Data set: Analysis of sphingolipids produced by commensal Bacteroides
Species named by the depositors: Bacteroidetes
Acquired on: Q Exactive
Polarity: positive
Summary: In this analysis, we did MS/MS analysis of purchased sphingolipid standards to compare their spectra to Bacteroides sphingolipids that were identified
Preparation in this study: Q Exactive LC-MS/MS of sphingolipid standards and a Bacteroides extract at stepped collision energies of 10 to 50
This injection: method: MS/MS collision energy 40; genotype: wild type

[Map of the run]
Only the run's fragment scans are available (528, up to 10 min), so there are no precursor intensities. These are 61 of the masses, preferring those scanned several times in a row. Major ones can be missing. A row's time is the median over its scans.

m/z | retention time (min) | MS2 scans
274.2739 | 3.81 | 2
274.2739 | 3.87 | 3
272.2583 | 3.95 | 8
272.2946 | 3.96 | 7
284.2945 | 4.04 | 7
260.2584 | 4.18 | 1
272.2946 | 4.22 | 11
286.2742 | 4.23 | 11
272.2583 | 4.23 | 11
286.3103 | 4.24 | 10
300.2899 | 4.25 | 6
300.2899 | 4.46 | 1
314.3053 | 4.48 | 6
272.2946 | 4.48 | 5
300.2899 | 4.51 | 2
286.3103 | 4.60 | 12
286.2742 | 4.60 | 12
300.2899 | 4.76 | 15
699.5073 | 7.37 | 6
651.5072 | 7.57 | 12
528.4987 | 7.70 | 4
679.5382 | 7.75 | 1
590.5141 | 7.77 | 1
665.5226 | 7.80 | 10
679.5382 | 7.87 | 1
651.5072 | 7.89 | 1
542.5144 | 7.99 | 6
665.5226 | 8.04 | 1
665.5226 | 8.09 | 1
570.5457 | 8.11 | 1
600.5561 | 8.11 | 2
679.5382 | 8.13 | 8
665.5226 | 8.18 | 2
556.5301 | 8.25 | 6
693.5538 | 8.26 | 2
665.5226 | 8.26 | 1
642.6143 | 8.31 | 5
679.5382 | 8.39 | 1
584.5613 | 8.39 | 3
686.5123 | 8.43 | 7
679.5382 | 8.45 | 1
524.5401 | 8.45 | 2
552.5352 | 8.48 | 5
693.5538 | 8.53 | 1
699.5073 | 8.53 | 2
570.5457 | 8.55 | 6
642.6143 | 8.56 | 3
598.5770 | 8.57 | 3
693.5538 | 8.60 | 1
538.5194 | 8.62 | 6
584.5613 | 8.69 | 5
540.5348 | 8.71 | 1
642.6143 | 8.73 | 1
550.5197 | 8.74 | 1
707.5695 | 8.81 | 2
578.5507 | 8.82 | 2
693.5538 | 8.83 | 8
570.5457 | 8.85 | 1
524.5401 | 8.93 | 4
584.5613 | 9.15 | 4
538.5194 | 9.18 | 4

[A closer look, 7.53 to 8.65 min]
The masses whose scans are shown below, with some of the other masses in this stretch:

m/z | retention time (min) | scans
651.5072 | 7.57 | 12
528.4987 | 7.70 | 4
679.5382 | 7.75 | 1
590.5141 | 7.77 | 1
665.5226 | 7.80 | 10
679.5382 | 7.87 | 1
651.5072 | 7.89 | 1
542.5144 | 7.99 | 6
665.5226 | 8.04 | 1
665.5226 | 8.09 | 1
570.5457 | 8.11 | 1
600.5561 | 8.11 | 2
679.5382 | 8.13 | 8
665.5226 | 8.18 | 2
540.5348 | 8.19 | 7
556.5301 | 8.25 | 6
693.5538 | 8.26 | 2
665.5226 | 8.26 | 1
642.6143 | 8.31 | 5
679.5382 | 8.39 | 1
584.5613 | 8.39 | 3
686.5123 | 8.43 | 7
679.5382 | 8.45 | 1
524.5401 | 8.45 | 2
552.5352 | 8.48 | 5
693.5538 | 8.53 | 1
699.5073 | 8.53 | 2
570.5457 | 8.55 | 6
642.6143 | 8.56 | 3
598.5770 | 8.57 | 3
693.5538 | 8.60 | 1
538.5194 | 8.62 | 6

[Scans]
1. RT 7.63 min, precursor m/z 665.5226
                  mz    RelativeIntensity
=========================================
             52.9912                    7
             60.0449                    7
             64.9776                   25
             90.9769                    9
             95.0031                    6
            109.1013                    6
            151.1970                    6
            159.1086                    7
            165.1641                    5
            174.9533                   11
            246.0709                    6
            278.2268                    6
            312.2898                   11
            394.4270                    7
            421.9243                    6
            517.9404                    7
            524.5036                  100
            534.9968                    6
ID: C35H74N2O7P+; most likely C35H73N2O7P as [M+H]+. No structure assigned. Class: Organic phosphoric acids and derivatives. This scan alone may not settle the call.
Assigned peaks: m/z 524.5036 C33H66NO3+; m/z 312.2898 C19H38NO2+; m/z 165.1641 C12H21+; m/z 109.1013 C8H13+; m/z 60.0449 C2H6NO+

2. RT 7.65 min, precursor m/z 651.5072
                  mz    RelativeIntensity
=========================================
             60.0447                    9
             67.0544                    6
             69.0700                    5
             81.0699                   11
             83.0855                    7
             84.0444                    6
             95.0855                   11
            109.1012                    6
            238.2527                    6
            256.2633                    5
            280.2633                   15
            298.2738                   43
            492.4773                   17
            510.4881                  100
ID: C34H72N2O7P+; most likely C34H71N2O7P as [M+H]+. No structure assigned.
Assigned peaks: m/z 510.4881 C32H64NO3+; m/z 492.4773 C32H62NO2+; m/z 298.2738 C18H36NO2+; m/z 280.2633 C18H34NO+; m/z 256.2633 C16H34NO+; m/z 238.2527 C16H32N+; m/z 109.1012 C8H13+; m/z 95.0855 C7H11+; m/z 84.0444 C4H6NO+; m/z 83.0855 C6H11+; m/z 81.0699 C6H9+; m/z 69.0700 C5H9+; m/z 67.0544 C5H7+; m/z 60.0447 C2H6NO+

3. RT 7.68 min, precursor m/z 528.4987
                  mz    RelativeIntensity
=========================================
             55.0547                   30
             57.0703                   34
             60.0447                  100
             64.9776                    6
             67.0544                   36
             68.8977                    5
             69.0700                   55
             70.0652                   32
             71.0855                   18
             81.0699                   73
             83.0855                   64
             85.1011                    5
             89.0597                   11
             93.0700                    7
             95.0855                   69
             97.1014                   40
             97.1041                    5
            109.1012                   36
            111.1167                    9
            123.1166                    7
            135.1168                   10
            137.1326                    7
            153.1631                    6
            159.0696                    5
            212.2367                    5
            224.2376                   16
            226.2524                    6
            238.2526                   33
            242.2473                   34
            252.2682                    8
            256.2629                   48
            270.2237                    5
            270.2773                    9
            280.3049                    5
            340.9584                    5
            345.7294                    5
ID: The ion is C32H66NO4+.
Assigned peaks: m/z 256.2629 C16H34NO+; m/z 252.2682 C17H34N+; m/z 242.2473 C15H32NO+; m/z 238.2526 C16H32N+; m/z 226.2524 C15H32N+; m/z 224.2376 C15H30N+; m/z 212.2367 C14H30N+; m/z 153.1631 C11H21+; m/z 137.1326 C10H17+; m/z 135.1168 C10H15+; m/z 123.1166 C9H15+; m/z 111.1167 C8H15+; m/z 109.1012 C8H13+; m/z 97.1014 C7H13+; m/z 95.0855 C7H11+; m/z 93.0700 C7H9+; m/z 85.1011 C6H13+; m/z 83.0855 C6H11+; m/z 81.0699 C6H9+; m/z 71.0855 C5H11+; m/z 70.0652 C4H8N+; m/z 69.0700 C5H9+; m/z 67.0544 C5H7+; m/z 60.0447 C2H6NO+; m/z 57.0703 C4H9+; m/z 55.0547 C4H7+

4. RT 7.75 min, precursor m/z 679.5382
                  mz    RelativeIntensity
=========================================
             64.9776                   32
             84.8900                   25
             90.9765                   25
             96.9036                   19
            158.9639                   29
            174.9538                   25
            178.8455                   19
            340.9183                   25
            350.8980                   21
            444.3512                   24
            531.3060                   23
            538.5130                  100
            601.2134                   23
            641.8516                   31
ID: The ion is C36H76N2O7P+. This scan alone may not settle the call.

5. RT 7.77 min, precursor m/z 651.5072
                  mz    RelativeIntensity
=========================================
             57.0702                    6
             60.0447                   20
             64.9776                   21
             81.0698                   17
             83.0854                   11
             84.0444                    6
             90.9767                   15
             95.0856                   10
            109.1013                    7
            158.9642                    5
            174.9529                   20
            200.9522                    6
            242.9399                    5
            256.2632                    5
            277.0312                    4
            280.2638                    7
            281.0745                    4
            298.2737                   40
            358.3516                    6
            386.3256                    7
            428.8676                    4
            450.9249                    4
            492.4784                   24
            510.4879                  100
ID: C34H72N2O7P+; most likely C34H71N2O7P as [M+H]+. No structure assigned.
Assigned peaks: m/z 510.4879 C32H64NO3+; m/z 492.4784 C32H62NO2+; m/z 386.3256 C22H44NO4+; m/z 298.2737 C18H36NO2+; m/z 280.2638 C18H34NO+; m/z 256.2632 C16H34NO+; m/z 109.1013 C8H13+; m/z 95.0856 C7H11+; m/z 84.0444 C4H6NO+; m/z 83.0854 C6H11+; m/z 81.0698 C6H9+; m/z 60.0447 C2H6NO+; m/z 57.0702 C4H9+

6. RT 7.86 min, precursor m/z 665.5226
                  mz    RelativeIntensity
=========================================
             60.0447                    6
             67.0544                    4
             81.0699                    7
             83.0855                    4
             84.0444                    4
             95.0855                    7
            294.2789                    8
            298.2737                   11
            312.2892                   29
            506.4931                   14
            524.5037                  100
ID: C35H74N2O7P+; most likely C35H73N2O7P as [M+H]+. No structure assigned. Class: Organic phosphoric acids and derivatives.
Assigned peaks: m/z 524.5037 C33H66NO3+; m/z 506.4931 C33H64NO2+; m/z 312.2892 C19H38NO2+; m/z 298.2737 C18H36NO2+; m/z 294.2789 C19H36NO+; m/z 95.0855 C7H11+; m/z 84.0444 C4H6NO+; m/z 83.0855 C6H11+; m/z 81.0699 C6H9+; m/z 67.0544 C5H7+; m/z 60.0447 C2H6NO+

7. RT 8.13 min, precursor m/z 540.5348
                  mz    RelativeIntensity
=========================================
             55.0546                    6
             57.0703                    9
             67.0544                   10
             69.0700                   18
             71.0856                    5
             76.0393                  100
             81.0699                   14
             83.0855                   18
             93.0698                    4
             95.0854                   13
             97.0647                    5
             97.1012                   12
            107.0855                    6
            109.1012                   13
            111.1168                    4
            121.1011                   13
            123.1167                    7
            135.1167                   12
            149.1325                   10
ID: Formula C34H69NO3 ([M+H]+), rings plus double bonds: 1. No structure assigned.
Assigned peaks: m/z 149.1325 C11H17+; m/z 135.1167 C10H15+; m/z 123.1167 C9H15+; m/z 121.1011 C9H13+; m/z 111.1168 C8H15+; m/z 109.1012 C8H13+; m/z 107.0855 C8H11+; m/z 97.1012 C7H13+; m/z 97.0647 C6H9O+; m/z 95.0854 C7H11+; m/z 93.0698 C7H9+; m/z 83.0855 C6H11+; m/z 81.0699 C6H9+; m/z 76.0393 C2H6NO2+; m/z 71.0856 C5H11+; m/z 69.0700 C5H9+; m/z 67.0544 C5H7+; m/z 57.0703 C4H9+; m/z 55.0546 C4H7+

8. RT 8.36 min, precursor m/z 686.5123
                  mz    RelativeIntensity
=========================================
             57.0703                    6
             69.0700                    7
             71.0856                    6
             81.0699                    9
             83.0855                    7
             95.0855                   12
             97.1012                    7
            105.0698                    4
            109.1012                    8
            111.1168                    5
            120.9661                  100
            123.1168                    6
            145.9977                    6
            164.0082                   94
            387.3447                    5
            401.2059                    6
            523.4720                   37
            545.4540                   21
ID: Small ions: 123.1168 C9H15+, 111.1168 C8H15+, 109.1012 C8H13+, 97.1012 C7H13+, 95.0855 C7H11+, 83.0855 C6H11+, 81.0699 C6H9+, 71.0856 C5H11+, 69.0700 C5H9+, 57.0703 C4H9+. No formula scored well. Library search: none.

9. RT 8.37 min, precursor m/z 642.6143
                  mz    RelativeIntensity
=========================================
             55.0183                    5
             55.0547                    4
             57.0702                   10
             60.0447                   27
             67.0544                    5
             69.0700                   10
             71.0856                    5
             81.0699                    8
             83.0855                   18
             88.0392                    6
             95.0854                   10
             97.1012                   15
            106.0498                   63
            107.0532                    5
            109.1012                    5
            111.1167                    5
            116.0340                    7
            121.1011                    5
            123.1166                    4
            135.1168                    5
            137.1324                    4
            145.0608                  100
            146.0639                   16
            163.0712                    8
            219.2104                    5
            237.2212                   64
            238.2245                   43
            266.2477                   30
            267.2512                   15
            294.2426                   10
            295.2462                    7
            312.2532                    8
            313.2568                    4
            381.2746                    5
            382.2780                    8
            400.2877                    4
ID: Small ions: 145.0608 C5H9N2O3+, 135.1168 C10H15+, 121.1011 C9H13+, 116.0340 C4H6NO3+, 111.1167 C8H15+, 109.1012 C8H13+, 106.0498 C3H8NO3+, 97.1012 C7H13+, 95.0854 C7H11+, 88.0392 C3H6NO2+, 83.0855 C6H11+, 81.0699 C6H9+, 71.0856 C5H11+, 69.0700 C5H9+, 60.0447 C2H6NO+, 57.0702 C4H9+. No formula scored well. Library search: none.

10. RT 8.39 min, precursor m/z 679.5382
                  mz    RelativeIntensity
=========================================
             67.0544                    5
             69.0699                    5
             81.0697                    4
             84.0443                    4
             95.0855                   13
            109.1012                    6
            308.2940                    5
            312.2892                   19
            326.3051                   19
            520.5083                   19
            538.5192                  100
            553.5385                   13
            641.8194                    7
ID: A weak lead: PE-Cer 34:0;O3, C36H75N2O7P, [M+H]+.
Assigned peaks: m/z 538.5192 C34H68NO3+; m/z 520.5083 C34H66NO2+; m/z 326.3051 C20H40NO2+; m/z 312.2892 C19H38NO2+; m/z 308.2940 C20H38NO+; m/z 109.1012 C8H13+; m/z 95.0855 C7H11+; m/z 84.0443 C4H6NO+; m/z 81.0697 C6H9+; m/z 69.0699 C5H9+; m/z 67.0544 C5H7+

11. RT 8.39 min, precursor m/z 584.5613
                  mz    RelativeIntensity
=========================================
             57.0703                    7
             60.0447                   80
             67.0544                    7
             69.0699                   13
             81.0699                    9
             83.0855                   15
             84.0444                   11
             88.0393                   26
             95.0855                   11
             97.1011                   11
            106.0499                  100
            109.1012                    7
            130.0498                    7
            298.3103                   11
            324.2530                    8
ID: The ion is C36H74NO4+. This scan alone may not settle the call.
Assigned peaks: m/z 298.3103 C19H40NO+; m/z 130.0498 C5H8NO3+; m/z 109.1012 C8H13+; m/z 106.0499 C3H8NO3+; m/z 97.1011 C7H13+; m/z 95.0855 C7H11+; m/z 88.0393 C3H6NO2+; m/z 84.0444 C4H6NO+; m/z 83.0855 C6H11+; m/z 81.0699 C6H9+; m/z 69.0699 C5H9+; m/z 67.0544 C5H7+; m/z 60.0447 C2H6NO+; m/z 57.0703 C4H9+

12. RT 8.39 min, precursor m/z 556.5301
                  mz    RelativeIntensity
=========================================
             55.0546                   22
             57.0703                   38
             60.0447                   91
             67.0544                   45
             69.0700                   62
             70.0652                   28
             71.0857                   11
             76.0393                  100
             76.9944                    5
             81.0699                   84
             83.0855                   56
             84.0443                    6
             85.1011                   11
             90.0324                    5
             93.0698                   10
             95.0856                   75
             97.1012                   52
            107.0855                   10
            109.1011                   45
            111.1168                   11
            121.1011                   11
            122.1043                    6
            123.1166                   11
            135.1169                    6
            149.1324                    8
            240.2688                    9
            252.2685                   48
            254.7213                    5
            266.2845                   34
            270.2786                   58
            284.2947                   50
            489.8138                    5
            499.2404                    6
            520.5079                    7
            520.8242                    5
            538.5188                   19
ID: C34H70NO4+; most likely C34H69NO4 as [M+H]+. No structure assigned.
Assigned peaks: m/z 538.5188 C34H68NO3+ (H2O lost); m/z 520.5079 C34H66NO2+ (2 H2O lost); m/z 284.2947 C18H38NO+; m/z 270.2786 C17H36NO+; m/z 266.2845 C18H36N+; m/z 252.2685 C17H34N+; m/z 240.2688 C16H34N+; m/z 149.1324 C11H17+; m/z 135.1169 C10H15+; m/z 123.1166 C9H15+; m/z 121.1011 C9H13+; m/z 111.1168 C8H15+; m/z 109.1011 C8H13+; m/z 107.0855 C8H11+; m/z 97.1012 C7H13+; m/z 95.0856 C7H11+; m/z 93.0698 C7H9+; m/z 85.1011 C6H13+; m/z 84.0443 C4H6NO+; m/z 83.0855 C6H11+; m/z 81.0699 C6H9+; m/z 76.0393 C2H6NO2+; m/z 71.0857 C5H11+; m/z 70.0652 C4H8N+; m/z 69.0700 C5H9+; m/z 67.0544 C5H7+; m/z 60.0447 C2H6NO+; m/z 57.0703 C4H9+; m/z 55.0546 C4H7+

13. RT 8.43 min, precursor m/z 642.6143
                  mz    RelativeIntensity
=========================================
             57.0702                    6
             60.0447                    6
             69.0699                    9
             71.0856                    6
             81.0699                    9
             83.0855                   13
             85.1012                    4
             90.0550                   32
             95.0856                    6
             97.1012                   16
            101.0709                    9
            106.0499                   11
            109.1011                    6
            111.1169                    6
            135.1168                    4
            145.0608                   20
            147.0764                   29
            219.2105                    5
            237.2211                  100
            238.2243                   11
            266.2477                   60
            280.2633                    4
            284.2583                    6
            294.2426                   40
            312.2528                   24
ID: Small ions: 147.0764 C5H11N2O3+, 145.0608 C5H9N2O3+, 111.1169 C8H15+, 109.1011 C8H13+, 106.0499 C3H8NO3+, 101.0709 C4H9N2O+, 97.1012 C7H13+, 95.0856 C7H11+, 90.0550 C3H8NO2+, 83.0855 C6H11+, 81.0699 C6H9+, 71.0856 C5H11+, 69.0699 C5H9+, 60.0447 C2H6NO+, 57.0702 C4H9+. No formula scored well. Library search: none.

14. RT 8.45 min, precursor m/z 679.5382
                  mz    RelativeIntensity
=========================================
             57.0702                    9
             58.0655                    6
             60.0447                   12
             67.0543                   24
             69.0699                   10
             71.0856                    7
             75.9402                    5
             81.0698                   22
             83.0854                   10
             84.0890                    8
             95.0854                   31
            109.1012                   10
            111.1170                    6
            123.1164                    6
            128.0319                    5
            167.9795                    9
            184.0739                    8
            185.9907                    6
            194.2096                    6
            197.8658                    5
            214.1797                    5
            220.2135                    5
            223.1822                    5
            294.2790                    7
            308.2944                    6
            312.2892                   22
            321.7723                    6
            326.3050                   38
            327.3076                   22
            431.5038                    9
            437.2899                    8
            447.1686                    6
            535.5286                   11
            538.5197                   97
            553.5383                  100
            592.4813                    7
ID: Tentative composition C36H76N2O7P+.
Assigned peaks: m/z 538.5197 C34H68NO3+; m/z 326.3050 C20H40NO2+; m/z 312.2892 C19H38NO2+; m/z 308.2944 C20H38NO+; m/z 294.2790 C19H36NO+; m/z 214.1797 C12H24NO2+; m/z 184.0739 C5H15NO4P+; m/z 123.1164 C9H15+; m/z 111.1170 C8H15+; m/z 109.1012 C8H13+; m/z 95.0854 C7H11+; m/z 83.0854 C6H11+; m/z 81.0698 C6H9+; m/z 71.0856 C5H11+; m/z 69.0699 C5H9+; m/z 67.0543 C5H7+; m/z 60.0447 C2H6NO+; m/z 58.0655 C3H8N+; m/z 57.0702 C4H9+

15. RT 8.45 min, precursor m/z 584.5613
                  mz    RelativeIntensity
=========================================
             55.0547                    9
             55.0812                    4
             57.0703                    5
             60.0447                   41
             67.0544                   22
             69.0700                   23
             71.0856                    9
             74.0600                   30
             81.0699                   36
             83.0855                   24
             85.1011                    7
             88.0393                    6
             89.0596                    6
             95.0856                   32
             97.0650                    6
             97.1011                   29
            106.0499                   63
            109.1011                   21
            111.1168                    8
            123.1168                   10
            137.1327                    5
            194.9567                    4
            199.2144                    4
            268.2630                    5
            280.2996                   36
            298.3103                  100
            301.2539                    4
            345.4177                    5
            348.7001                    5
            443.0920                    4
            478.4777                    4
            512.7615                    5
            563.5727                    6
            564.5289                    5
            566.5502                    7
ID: C36H74NO4+; most likely C36H73NO4 as [M+H]+. No structure assigned.
Assigned peaks: m/z 566.5502 C36H72NO3+ (H2O lost); m/z 298.3103 C19H40NO+; m/z 280.2996 C19H38N+; m/z 268.2630 C17H34NO+; m/z 137.1327 C10H17+; m/z 123.1168 C9H15+; m/z 111.1168 C8H15+; m/z 109.1011 C8H13+; m/z 106.0499 C3H8NO3+; m/z 97.1011 C7H13+; m/z 97.0650 C6H9O+; m/z 95.0856 C7H11+; m/z 88.0393 C3H6NO2+; m/z 85.1011 C6H13+; m/z 83.0855 C6H11+; m/z 81.0699 C6H9+; m/z 74.0600 C3H8NO+; m/z 71.0856 C5H11+; m/z 69.0700 C5H9+; m/z 67.0544 C5H7+; m/z 60.0447 C2H6NO+; m/z 57.0703 C4H9+; m/z 55.0547 C4H7+

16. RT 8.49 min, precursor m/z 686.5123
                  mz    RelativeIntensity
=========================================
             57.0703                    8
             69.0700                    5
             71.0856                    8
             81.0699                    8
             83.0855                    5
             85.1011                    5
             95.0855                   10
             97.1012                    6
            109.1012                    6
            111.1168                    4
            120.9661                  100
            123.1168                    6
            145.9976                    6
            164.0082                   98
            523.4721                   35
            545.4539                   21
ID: Small ions: 123.1168 C9H15+, 109.1012 C8H13+, 97.1012 C7H13+, 95.0855 C7H11+, 85.1011 C6H13+, 83.0855 C6H11+, 81.0699 C6H9+, 71.0856 C5H11+, 57.0703 C4H9+. No formula scored well. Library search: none.

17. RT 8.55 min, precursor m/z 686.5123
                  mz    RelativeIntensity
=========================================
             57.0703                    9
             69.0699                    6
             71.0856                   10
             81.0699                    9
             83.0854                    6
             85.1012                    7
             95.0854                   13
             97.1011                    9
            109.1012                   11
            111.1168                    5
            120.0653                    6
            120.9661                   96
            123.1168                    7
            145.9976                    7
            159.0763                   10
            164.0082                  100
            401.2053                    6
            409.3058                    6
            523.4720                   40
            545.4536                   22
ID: Small ions: 159.0763 C6H11N2O3+, 123.1168 C9H15+, 120.0653 C4H10NO3+, 111.1168 C8H15+, 109.1012 C8H13+, 97.1011 C7H13+, 95.0854 C7H11+, 85.1012 C6H13+, 83.0854 C6H11+, 81.0699 C6H9+, 71.0856 C5H11+, 69.0699 C5H9+, 57.0703 C4H9+. No formula scored well. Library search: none.

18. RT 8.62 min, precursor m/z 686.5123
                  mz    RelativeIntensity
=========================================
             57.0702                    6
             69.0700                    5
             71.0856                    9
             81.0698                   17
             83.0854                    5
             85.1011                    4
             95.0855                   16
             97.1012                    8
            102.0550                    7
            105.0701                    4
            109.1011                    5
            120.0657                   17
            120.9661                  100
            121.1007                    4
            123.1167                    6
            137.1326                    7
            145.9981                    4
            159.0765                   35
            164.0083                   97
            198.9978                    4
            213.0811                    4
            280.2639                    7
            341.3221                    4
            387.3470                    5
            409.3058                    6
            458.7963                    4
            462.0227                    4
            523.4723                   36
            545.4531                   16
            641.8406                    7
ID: Small ions: 159.0765 C6H11N2O3+, 137.1326 C10H17+, 123.1167 C9H15+, 120.0657 C4H10NO3+, 102.0550 C4H8NO2+, 97.1012 C7H13+, 95.0855 C7H11+, 83.0854 C6H11+, 81.0698 C6H9+, 71.0856 C5H11+, 69.0700 C5H9+, 57.0702 C4H9+. No formula scored well. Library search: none.

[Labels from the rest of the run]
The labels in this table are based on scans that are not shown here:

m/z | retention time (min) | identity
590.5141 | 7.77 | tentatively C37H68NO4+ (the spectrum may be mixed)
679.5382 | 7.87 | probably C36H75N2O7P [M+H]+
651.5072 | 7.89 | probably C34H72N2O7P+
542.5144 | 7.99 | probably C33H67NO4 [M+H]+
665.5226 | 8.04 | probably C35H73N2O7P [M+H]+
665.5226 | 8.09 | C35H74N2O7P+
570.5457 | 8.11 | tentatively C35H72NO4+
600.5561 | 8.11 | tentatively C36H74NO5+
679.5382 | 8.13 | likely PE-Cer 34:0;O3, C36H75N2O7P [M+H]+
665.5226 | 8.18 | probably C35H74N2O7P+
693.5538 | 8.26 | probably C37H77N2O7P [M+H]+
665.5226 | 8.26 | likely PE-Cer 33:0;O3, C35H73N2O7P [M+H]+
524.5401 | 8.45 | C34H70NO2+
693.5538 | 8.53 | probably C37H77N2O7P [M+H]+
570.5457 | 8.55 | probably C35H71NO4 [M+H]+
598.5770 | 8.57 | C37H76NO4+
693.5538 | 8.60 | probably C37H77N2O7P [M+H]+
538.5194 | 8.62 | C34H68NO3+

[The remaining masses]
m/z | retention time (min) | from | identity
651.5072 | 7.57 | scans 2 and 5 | probably C34H71N2O7P [M+H]+
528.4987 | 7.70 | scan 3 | C32H66NO4+
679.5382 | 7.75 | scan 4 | probably C36H76N2O7P+
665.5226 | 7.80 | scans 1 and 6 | probably C35H73N2O7P [M+H]+
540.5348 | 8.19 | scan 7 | probably C34H69NO3 [M+H]+
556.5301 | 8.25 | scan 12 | probably C34H69NO4 [M+H]+
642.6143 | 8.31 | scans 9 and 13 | unassigned
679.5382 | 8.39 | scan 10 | tentatively PE-Cer 34:0;O3, C36H75N2O7P [M+H]+
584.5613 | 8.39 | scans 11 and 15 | probably C36H73NO4 [M+H]+
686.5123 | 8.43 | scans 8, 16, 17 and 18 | unassigned
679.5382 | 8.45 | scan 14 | tentatively C36H76N2O7P+
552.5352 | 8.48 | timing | probably [M+H-H2O]+ of the molecule that gives 570.5457 (C35H71NO4)
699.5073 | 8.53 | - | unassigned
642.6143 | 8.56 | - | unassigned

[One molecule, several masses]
- At 8.55 min, 2 masses probably come from one molecule, C35H71NO4: 570.5457 [M+H]+ and 552.5352 [M+H-H2O]+.